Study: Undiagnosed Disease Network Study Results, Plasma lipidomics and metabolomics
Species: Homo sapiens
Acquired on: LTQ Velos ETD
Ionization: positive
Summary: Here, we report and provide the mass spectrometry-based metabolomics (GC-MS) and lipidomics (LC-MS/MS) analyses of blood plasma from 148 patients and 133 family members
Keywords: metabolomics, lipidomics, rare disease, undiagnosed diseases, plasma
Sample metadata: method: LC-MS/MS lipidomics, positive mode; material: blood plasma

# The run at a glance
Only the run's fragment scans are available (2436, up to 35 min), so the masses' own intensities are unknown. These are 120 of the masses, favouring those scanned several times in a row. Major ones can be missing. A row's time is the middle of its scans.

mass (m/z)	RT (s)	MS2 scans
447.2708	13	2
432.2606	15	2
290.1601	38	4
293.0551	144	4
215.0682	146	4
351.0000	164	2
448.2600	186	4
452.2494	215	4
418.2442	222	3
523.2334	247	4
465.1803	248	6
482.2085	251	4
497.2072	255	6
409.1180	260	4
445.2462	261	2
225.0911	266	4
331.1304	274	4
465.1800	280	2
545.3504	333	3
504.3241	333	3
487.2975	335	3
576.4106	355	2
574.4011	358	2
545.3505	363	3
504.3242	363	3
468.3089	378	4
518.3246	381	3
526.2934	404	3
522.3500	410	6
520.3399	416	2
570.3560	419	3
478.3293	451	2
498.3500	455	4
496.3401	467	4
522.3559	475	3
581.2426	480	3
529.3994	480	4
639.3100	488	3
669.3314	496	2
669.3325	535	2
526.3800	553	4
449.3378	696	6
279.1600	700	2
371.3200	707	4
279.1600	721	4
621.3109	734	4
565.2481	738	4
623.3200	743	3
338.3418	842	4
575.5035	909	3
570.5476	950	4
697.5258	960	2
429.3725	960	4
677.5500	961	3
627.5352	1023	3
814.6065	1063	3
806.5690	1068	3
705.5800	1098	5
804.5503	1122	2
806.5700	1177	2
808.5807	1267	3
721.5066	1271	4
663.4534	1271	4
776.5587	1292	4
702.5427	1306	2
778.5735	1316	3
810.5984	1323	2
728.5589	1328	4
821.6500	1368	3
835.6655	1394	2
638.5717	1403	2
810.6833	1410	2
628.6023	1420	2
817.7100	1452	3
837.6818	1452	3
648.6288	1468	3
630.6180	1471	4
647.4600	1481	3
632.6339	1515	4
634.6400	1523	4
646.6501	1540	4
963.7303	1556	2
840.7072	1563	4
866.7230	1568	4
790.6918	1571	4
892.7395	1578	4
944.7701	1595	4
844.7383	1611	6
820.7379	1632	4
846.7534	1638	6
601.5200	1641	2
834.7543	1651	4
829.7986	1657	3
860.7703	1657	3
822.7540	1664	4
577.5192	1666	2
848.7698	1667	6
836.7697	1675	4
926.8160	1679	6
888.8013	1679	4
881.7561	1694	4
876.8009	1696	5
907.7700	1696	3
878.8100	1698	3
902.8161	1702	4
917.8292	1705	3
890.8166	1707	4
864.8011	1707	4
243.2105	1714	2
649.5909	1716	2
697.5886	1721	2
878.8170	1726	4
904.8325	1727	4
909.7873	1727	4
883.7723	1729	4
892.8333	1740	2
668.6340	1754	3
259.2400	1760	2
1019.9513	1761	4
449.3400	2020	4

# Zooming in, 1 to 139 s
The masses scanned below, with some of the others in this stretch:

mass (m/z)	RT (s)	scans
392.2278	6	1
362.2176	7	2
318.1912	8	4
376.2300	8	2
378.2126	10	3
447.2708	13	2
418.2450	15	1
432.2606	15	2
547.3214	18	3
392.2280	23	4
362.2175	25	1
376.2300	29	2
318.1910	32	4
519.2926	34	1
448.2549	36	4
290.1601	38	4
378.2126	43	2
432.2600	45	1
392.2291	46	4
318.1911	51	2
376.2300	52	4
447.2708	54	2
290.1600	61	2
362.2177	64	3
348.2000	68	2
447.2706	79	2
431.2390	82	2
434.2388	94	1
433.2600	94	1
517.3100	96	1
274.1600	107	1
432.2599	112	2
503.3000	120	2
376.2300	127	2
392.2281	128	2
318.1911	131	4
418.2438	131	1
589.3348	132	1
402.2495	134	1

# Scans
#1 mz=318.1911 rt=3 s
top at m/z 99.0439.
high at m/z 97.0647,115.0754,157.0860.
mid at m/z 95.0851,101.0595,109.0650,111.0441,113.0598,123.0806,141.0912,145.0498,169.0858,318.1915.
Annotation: Ion C15H28NO6+, likely [M+NH4]+ of C15H24O6; structure open.
Assigned peaks: m/z 95.0851 C7H11+ | m/z 97.0647 C6H9O+ | m/z 99.0439 C5H7O2+ | m/z 101.0595 C5H9O2+ | m/z 109.0650 C7H9O+ | m/z 111.0441 C6H7O2+ | m/z 113.0598 C6H9O2+ | m/z 115.0754 C6H11O2+ | m/z 123.0806 C8H11O+ (loss of C7H17NO5) | m/z 141.0912 C8H13O2+ (loss of C7H15NO4) | m/z 145.0498 C6H9O4+ (loss of C9H19NO2) | m/z 157.0860 C8H13O3+ (loss of C7H15NO3) | m/z 169.0858 C9H13O3+ (loss of C6H15NO3) | m/z 318.1915 precursor
Ranked candidates for C15H24O6 [M+NH4]+: CC=COC1C(C2COC(C)(C)O2)OC2OC(C)(C)OC21 (11%) | other (89%)

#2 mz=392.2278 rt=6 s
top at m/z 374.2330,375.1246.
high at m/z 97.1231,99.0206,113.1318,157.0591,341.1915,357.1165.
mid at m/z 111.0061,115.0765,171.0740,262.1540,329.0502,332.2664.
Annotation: Fragments with one fitting formula: 113.1318 C8H17+. No confident formula. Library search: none.

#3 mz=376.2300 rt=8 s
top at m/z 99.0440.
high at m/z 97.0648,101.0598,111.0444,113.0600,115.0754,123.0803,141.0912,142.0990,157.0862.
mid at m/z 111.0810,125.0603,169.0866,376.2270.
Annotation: Tentative formulas, best first: C16H35NNaO7+, score 0.79. Top candidate: [M+Na]+ of C16H35NO7. Assuming C16H35NNaO7+: assigned ions: 169.0866 C9H13O3+, 157.0862 C8H13O3+, 141.0912 C8H13O2+, 125.0603 C7H9O2+, 123.0803 C8H11O+, 115.0754 C6H11O2+, 113.0600 C6H9O2+, 111.0810 C7H11O+, 111.0444 C6H7O2+, 101.0598 C5H9O2+, 99.0440 C5H7O2+, 97.0648 C6H9O+. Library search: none.

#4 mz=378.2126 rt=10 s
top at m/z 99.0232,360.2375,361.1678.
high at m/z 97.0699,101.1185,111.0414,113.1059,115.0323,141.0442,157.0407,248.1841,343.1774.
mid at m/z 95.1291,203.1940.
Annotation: Neutral losses: H2O + NH3 to 343.1774. Fragments with one fitting formula: 141.0442 C9H5N2+. No confident formula. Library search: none.

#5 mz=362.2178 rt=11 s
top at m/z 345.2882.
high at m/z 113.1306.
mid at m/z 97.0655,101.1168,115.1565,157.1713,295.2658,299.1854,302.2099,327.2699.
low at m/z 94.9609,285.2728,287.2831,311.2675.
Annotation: Ion formula C17H32NO7+; adduct and structure open. This scan alone may not settle the call. Much of the strong signal is not assigned to this ion.

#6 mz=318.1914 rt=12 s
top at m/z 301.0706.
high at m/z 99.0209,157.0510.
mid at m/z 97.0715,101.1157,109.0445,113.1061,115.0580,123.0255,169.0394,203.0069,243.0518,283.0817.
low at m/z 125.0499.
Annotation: Ion formula C15H28NO6+; adduct and structure open. This scan alone may not settle the call. Much of the strong signal is not assigned to this ion.

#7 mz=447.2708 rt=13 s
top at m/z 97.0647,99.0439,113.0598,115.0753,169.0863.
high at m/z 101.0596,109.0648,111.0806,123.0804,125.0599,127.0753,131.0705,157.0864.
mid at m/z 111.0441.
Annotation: Fragments with one fitting formula: 157.0864 C8H13O3+, 125.0599 C7H9O2+. Tentative formulas, best first: C21H39N2O8+, score 0.17. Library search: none.

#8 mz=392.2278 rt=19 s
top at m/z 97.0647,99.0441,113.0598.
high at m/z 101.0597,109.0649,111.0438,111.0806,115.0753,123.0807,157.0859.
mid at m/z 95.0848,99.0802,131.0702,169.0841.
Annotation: Ion formula probably C18H34NO8+.
Assigned peaks: m/z 95.0848 C7H11+ | m/z 97.0647 C6H9O+ | m/z 99.0441 C5H7O2+ | m/z 99.0802 C6H11O+ | m/z 101.0597 C5H9O2+ | m/z 109.0649 C7H9O+ | m/z 111.0438 C6H7O2+ | m/z 111.0806 C7H11O+ | m/z 113.0598 C6H9O2+ | m/z 115.0753 C6H11O2+ | m/z 123.0807 C8H11O+ | m/z 131.0702 C6H11O3+ | m/z 157.0859 C8H13O3+

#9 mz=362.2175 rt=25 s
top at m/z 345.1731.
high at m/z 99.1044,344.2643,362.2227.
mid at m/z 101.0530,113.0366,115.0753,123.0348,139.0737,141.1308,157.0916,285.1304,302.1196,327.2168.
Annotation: Ion formula C17H32NO7+; adduct and structure open. This scan alone may not settle the call. Much of the strong signal is not assigned to this ion.

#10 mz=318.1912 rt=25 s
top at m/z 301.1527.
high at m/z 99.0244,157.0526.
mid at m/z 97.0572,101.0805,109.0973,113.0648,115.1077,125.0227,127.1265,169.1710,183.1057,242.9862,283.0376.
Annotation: Ion formula C15H28NO6+; adduct and structure open. This scan alone may not settle the call.

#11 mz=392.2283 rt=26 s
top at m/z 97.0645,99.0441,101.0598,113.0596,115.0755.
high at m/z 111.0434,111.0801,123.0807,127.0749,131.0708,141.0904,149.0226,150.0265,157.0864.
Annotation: Ion formula probably C18H34NO8+.
Assigned peaks: m/z 97.0645 C6H9O+ | m/z 99.0441 C5H7O2+ | m/z 101.0598 C5H9O2+ | m/z 111.0434 C6H7O2+ | m/z 111.0801 C7H11O+ | m/z 113.0596 C6H9O2+ | m/z 115.0755 C6H11O2+ | m/z 123.0807 C8H11O+ | m/z 127.0749 C7H11O2+ | m/z 131.0708 C6H11O3+ | m/z 141.0904 C8H13O2+ | m/z 149.0226 C8H5O3+ | m/z 157.0864 C8H13O3+

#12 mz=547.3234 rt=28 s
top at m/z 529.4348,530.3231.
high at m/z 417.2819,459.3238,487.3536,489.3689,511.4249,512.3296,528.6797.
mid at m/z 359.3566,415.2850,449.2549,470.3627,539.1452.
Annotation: Ion formula probably C29H48NaO8+.

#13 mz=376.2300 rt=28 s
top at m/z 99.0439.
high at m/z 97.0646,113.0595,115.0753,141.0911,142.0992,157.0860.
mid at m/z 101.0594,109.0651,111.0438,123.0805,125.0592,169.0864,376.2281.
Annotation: Tentative formulas, best first: C16H35NNaO7+, score 0.77. Top candidate: [M+Na]+ of C16H35NO7. Assuming C16H35NNaO7+: fragments: 169.0864 C9H13O3+, 157.0860 C8H13O3+, 141.0911 C8H13O2+, 125.0592 C7H9O2+, 123.0805 C8H11O+, 115.0753 C6H11O2+, 113.0595 C6H9O2+, 111.0438 C6H7O2+, 109.0651 C7H9O+, 101.0594 C5H9O2+, 99.0439 C5H7O2+, 97.0646 C6H9O+. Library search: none.

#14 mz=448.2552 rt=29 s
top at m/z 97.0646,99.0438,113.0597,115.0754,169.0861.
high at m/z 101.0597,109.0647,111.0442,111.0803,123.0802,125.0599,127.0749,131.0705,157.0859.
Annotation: Ion formula probably C21H38NO9+.
Assigned peaks: m/z 97.0646 C6H9O+ | m/z 99.0438 C5H7O2+ | m/z 101.0597 C5H9O2+ | m/z 109.0647 C7H9O+ | m/z 111.0442 C6H7O2+ | m/z 111.0803 C7H11O+ | m/z 113.0597 C6H9O2+ | m/z 115.0754 C6H11O2+ | m/z 123.0802 C8H11O+ | m/z 125.0599 C7H9O2+ | m/z 127.0749 C7H11O2+ | m/z 131.0705 C6H11O3+ | m/z 157.0859 C8H13O3+ | m/z 169.0861 C9H13O3+

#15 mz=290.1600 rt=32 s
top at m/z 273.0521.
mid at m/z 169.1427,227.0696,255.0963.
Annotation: Ion formula C13H24NO6+; adduct and structure open. This scan alone may not settle the call. Much of the strong signal is not assigned to this ion.

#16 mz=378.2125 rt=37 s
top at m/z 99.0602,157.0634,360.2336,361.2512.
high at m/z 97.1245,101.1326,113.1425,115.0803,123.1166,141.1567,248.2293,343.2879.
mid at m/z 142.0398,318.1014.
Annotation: Ion formula probably C17H32NO8+. This scan alone may not settle the call. Much of the strong signal is not assigned to this ion.

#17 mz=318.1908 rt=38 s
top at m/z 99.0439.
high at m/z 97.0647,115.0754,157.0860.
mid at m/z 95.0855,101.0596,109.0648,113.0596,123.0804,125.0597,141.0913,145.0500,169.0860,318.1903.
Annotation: Ion C15H28NO6+, likely [M+NH4]+ of C15H24O6; structure open.
Assigned peaks: m/z 95.0855 C7H11+ | m/z 97.0647 C6H9O+ | m/z 99.0439 C5H7O2+ | m/z 101.0596 C5H9O2+ | m/z 109.0648 C7H9O+ | m/z 113.0596 C6H9O2+ | m/z 115.0754 C6H11O2+ | m/z 123.0804 C8H11O+ (loss of C7H17NO5) | m/z 125.0597 C7H9O2+ (loss of C8H19NO4) | m/z 141.0913 C8H13O2+ (loss of C7H15NO4) | m/z 145.0500 C6H9O4+ (loss of C9H19NO2) | m/z 157.0860 C8H13O3+ (loss of C7H15NO3) | m/z 169.0860 C9H13O3+ (loss of C6H15NO3) | m/z 318.1903 precursor
Ranked candidates for C15H24O6 [M+NH4]+: CC=COC1C(C2COC(C)(C)O2)OC2OC(C)(C)OC21 (11%) | other (89%)

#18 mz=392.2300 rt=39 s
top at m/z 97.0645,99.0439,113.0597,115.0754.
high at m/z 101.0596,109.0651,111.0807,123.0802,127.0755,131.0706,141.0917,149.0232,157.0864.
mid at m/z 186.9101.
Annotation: Ion formula probably C18H34NO8+.
Assigned peaks: m/z 97.0645 C6H9O+ | m/z 99.0439 C5H7O2+ | m/z 101.0596 C5H9O2+ | m/z 109.0651 C7H9O+ | m/z 111.0807 C7H11O+ | m/z 113.0597 C6H9O2+ | m/z 115.0754 C6H11O2+ | m/z 123.0802 C8H11O+ | m/z 127.0755 C7H11O2+ | m/z 131.0706 C6H11O3+ | m/z 141.0917 C8H13O2+ | m/z 149.0232 C8H5O3+ | m/z 157.0864 C8H13O3+

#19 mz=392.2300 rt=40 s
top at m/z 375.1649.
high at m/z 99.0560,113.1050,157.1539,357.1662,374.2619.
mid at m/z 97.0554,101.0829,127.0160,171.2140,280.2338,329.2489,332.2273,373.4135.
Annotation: Fragments with one fitting formula: 99.0560 C4H7N2O+. No confident formula. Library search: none.

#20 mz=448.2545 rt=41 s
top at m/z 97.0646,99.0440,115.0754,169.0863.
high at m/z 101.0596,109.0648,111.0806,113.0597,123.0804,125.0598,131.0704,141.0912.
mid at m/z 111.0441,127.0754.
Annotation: Ion formula probably C21H38NO9+.
Assigned peaks: m/z 97.0646 C6H9O+ | m/z 99.0440 C5H7O2+ | m/z 101.0596 C5H9O2+ | m/z 109.0648 C7H9O+ | m/z 111.0441 C6H7O2+ | m/z 111.0806 C7H11O+ | m/z 113.0597 C6H9O2+ | m/z 115.0754 C6H11O2+ | m/z 123.0804 C8H11O+ | m/z 125.0598 C7H9O2+ | m/z 127.0754 C7H11O2+ | m/z 131.0704 C6H11O3+ | m/z 141.0912 C8H13O2+ | m/z 169.0863 C9H13O3+

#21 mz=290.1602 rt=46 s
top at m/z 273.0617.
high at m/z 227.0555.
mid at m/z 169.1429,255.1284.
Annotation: Ion formula C13H24NO6+; adduct and structure open. This scan alone may not settle the call. Much of the strong signal is not assigned to this ion.

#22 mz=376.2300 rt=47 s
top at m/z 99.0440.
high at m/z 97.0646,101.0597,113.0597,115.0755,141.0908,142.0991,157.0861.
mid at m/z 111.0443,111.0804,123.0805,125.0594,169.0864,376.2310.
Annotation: Fragments with one fitting formula: 111.0443 C6H7O2+. No confident formula. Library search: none.

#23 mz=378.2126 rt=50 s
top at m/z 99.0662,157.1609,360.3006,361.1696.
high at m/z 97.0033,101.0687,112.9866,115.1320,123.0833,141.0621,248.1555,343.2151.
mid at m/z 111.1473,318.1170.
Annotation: Ion formula probably C17H32NO8+. This scan alone may not settle the call.

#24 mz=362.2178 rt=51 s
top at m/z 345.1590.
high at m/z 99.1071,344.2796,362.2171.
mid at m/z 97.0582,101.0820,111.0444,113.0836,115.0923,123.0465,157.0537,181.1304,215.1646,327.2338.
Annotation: Ion formula C17H32NO7+; adduct and structure open. This scan alone may not settle the call. Much of the strong signal is not assigned to this ion.

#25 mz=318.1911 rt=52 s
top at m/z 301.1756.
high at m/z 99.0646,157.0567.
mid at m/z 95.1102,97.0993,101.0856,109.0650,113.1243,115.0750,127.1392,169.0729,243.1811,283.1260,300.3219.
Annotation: Ion formula C15H28NO6+; adduct and structure open. This scan alone may not settle the call. Much of the strong signal is not assigned to this ion.

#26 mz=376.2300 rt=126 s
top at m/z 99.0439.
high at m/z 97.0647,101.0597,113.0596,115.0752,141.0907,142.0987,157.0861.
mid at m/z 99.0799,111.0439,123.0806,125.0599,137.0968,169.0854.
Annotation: Fragments with one fitting formula: 137.0968 C9H13O+, 125.0599 C7H9O2+, 123.0806 C8H11O+. No confident formula. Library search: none.

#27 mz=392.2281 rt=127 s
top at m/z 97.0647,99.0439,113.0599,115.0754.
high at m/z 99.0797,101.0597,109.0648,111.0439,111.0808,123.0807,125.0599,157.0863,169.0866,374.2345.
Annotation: Ion formula probably C18H34NO8+.
Assigned peaks: m/z 97.0647 C6H9O+ | m/z 99.0439 C5H7O2+ | m/z 99.0797 C6H11O+ | m/z 101.0597 C5H9O2+ | m/z 109.0648 C7H9O+ | m/z 111.0439 C6H7O2+ | m/z 111.0808 C7H11O+ | m/z 113.0599 C6H9O2+ | m/z 115.0754 C6H11O2+ | m/z 123.0807 C8H11O+ | m/z 125.0599 C7H9O2+ | m/z 157.0863 C8H13O3+ | m/z 169.0866 C9H13O3+

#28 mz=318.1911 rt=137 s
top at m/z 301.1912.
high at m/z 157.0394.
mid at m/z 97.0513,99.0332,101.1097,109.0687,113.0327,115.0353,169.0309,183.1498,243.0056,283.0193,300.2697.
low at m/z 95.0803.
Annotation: Ion formula C15H28NO6+; adduct and structure open. This scan alone may not settle the call.

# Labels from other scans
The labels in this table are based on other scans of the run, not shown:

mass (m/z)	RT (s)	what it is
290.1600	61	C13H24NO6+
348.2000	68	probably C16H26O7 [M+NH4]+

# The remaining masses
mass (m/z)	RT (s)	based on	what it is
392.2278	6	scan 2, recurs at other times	not assigned (perhaps background, or a peak's tail)
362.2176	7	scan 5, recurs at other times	probably C17H32NO7+ (the spectrum may be mixed) (perhaps background, or a peak's tail)
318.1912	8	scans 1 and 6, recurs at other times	probably C15H24O6 [M+NH4]+ (perhaps background, or a peak's tail)
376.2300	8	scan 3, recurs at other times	not assigned (perhaps background, or a peak's tail)
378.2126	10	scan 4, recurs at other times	not assigned (perhaps background, or a peak's tail)
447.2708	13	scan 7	not assigned
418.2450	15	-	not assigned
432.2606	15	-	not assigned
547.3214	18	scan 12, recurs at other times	tentatively C29H48NaO8+ (perhaps background, or a peak's tail)
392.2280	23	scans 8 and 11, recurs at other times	tentatively C18H34NO8+ (perhaps background, or a peak's tail)
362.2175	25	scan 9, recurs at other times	probably C17H32NO7+ (the spectrum may be mixed) (perhaps background, or a peak's tail)
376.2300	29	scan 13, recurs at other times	not assigned (perhaps background, or a peak's tail)
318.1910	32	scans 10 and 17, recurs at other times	probably C15H24O6 [M+NH4]+ (perhaps background, or a peak's tail)
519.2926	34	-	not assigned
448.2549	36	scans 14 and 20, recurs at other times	tentatively C21H38NO9+ (perhaps background, or a peak's tail)
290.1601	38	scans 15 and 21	probably C13H24NO6+ (the spectrum may be mixed)
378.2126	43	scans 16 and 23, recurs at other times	tentatively C17H32NO8+ (the spectrum may be mixed) (perhaps background, or a peak's tail)
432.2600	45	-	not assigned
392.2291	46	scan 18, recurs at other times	tentatively C18H34NO8+ (perhaps background, or a peak's tail)
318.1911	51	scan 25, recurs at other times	probably C15H28NO6+ (the spectrum may be mixed) (perhaps background, or a peak's tail)
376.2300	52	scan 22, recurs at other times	not assigned (perhaps background, or a peak's tail)
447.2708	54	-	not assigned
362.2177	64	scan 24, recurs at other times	probably C17H32NO7+ (the spectrum may be mixed) (perhaps background, or a peak's tail)
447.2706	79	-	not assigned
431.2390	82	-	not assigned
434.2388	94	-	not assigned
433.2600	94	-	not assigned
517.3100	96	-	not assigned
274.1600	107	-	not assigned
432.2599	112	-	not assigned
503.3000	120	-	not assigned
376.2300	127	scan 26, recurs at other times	not assigned (perhaps background, or a peak's tail)
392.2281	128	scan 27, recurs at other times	tentatively C18H34NO8+ (perhaps background, or a peak's tail)
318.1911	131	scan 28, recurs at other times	probably C15H28NO6+ (perhaps background, or a peak's tail)
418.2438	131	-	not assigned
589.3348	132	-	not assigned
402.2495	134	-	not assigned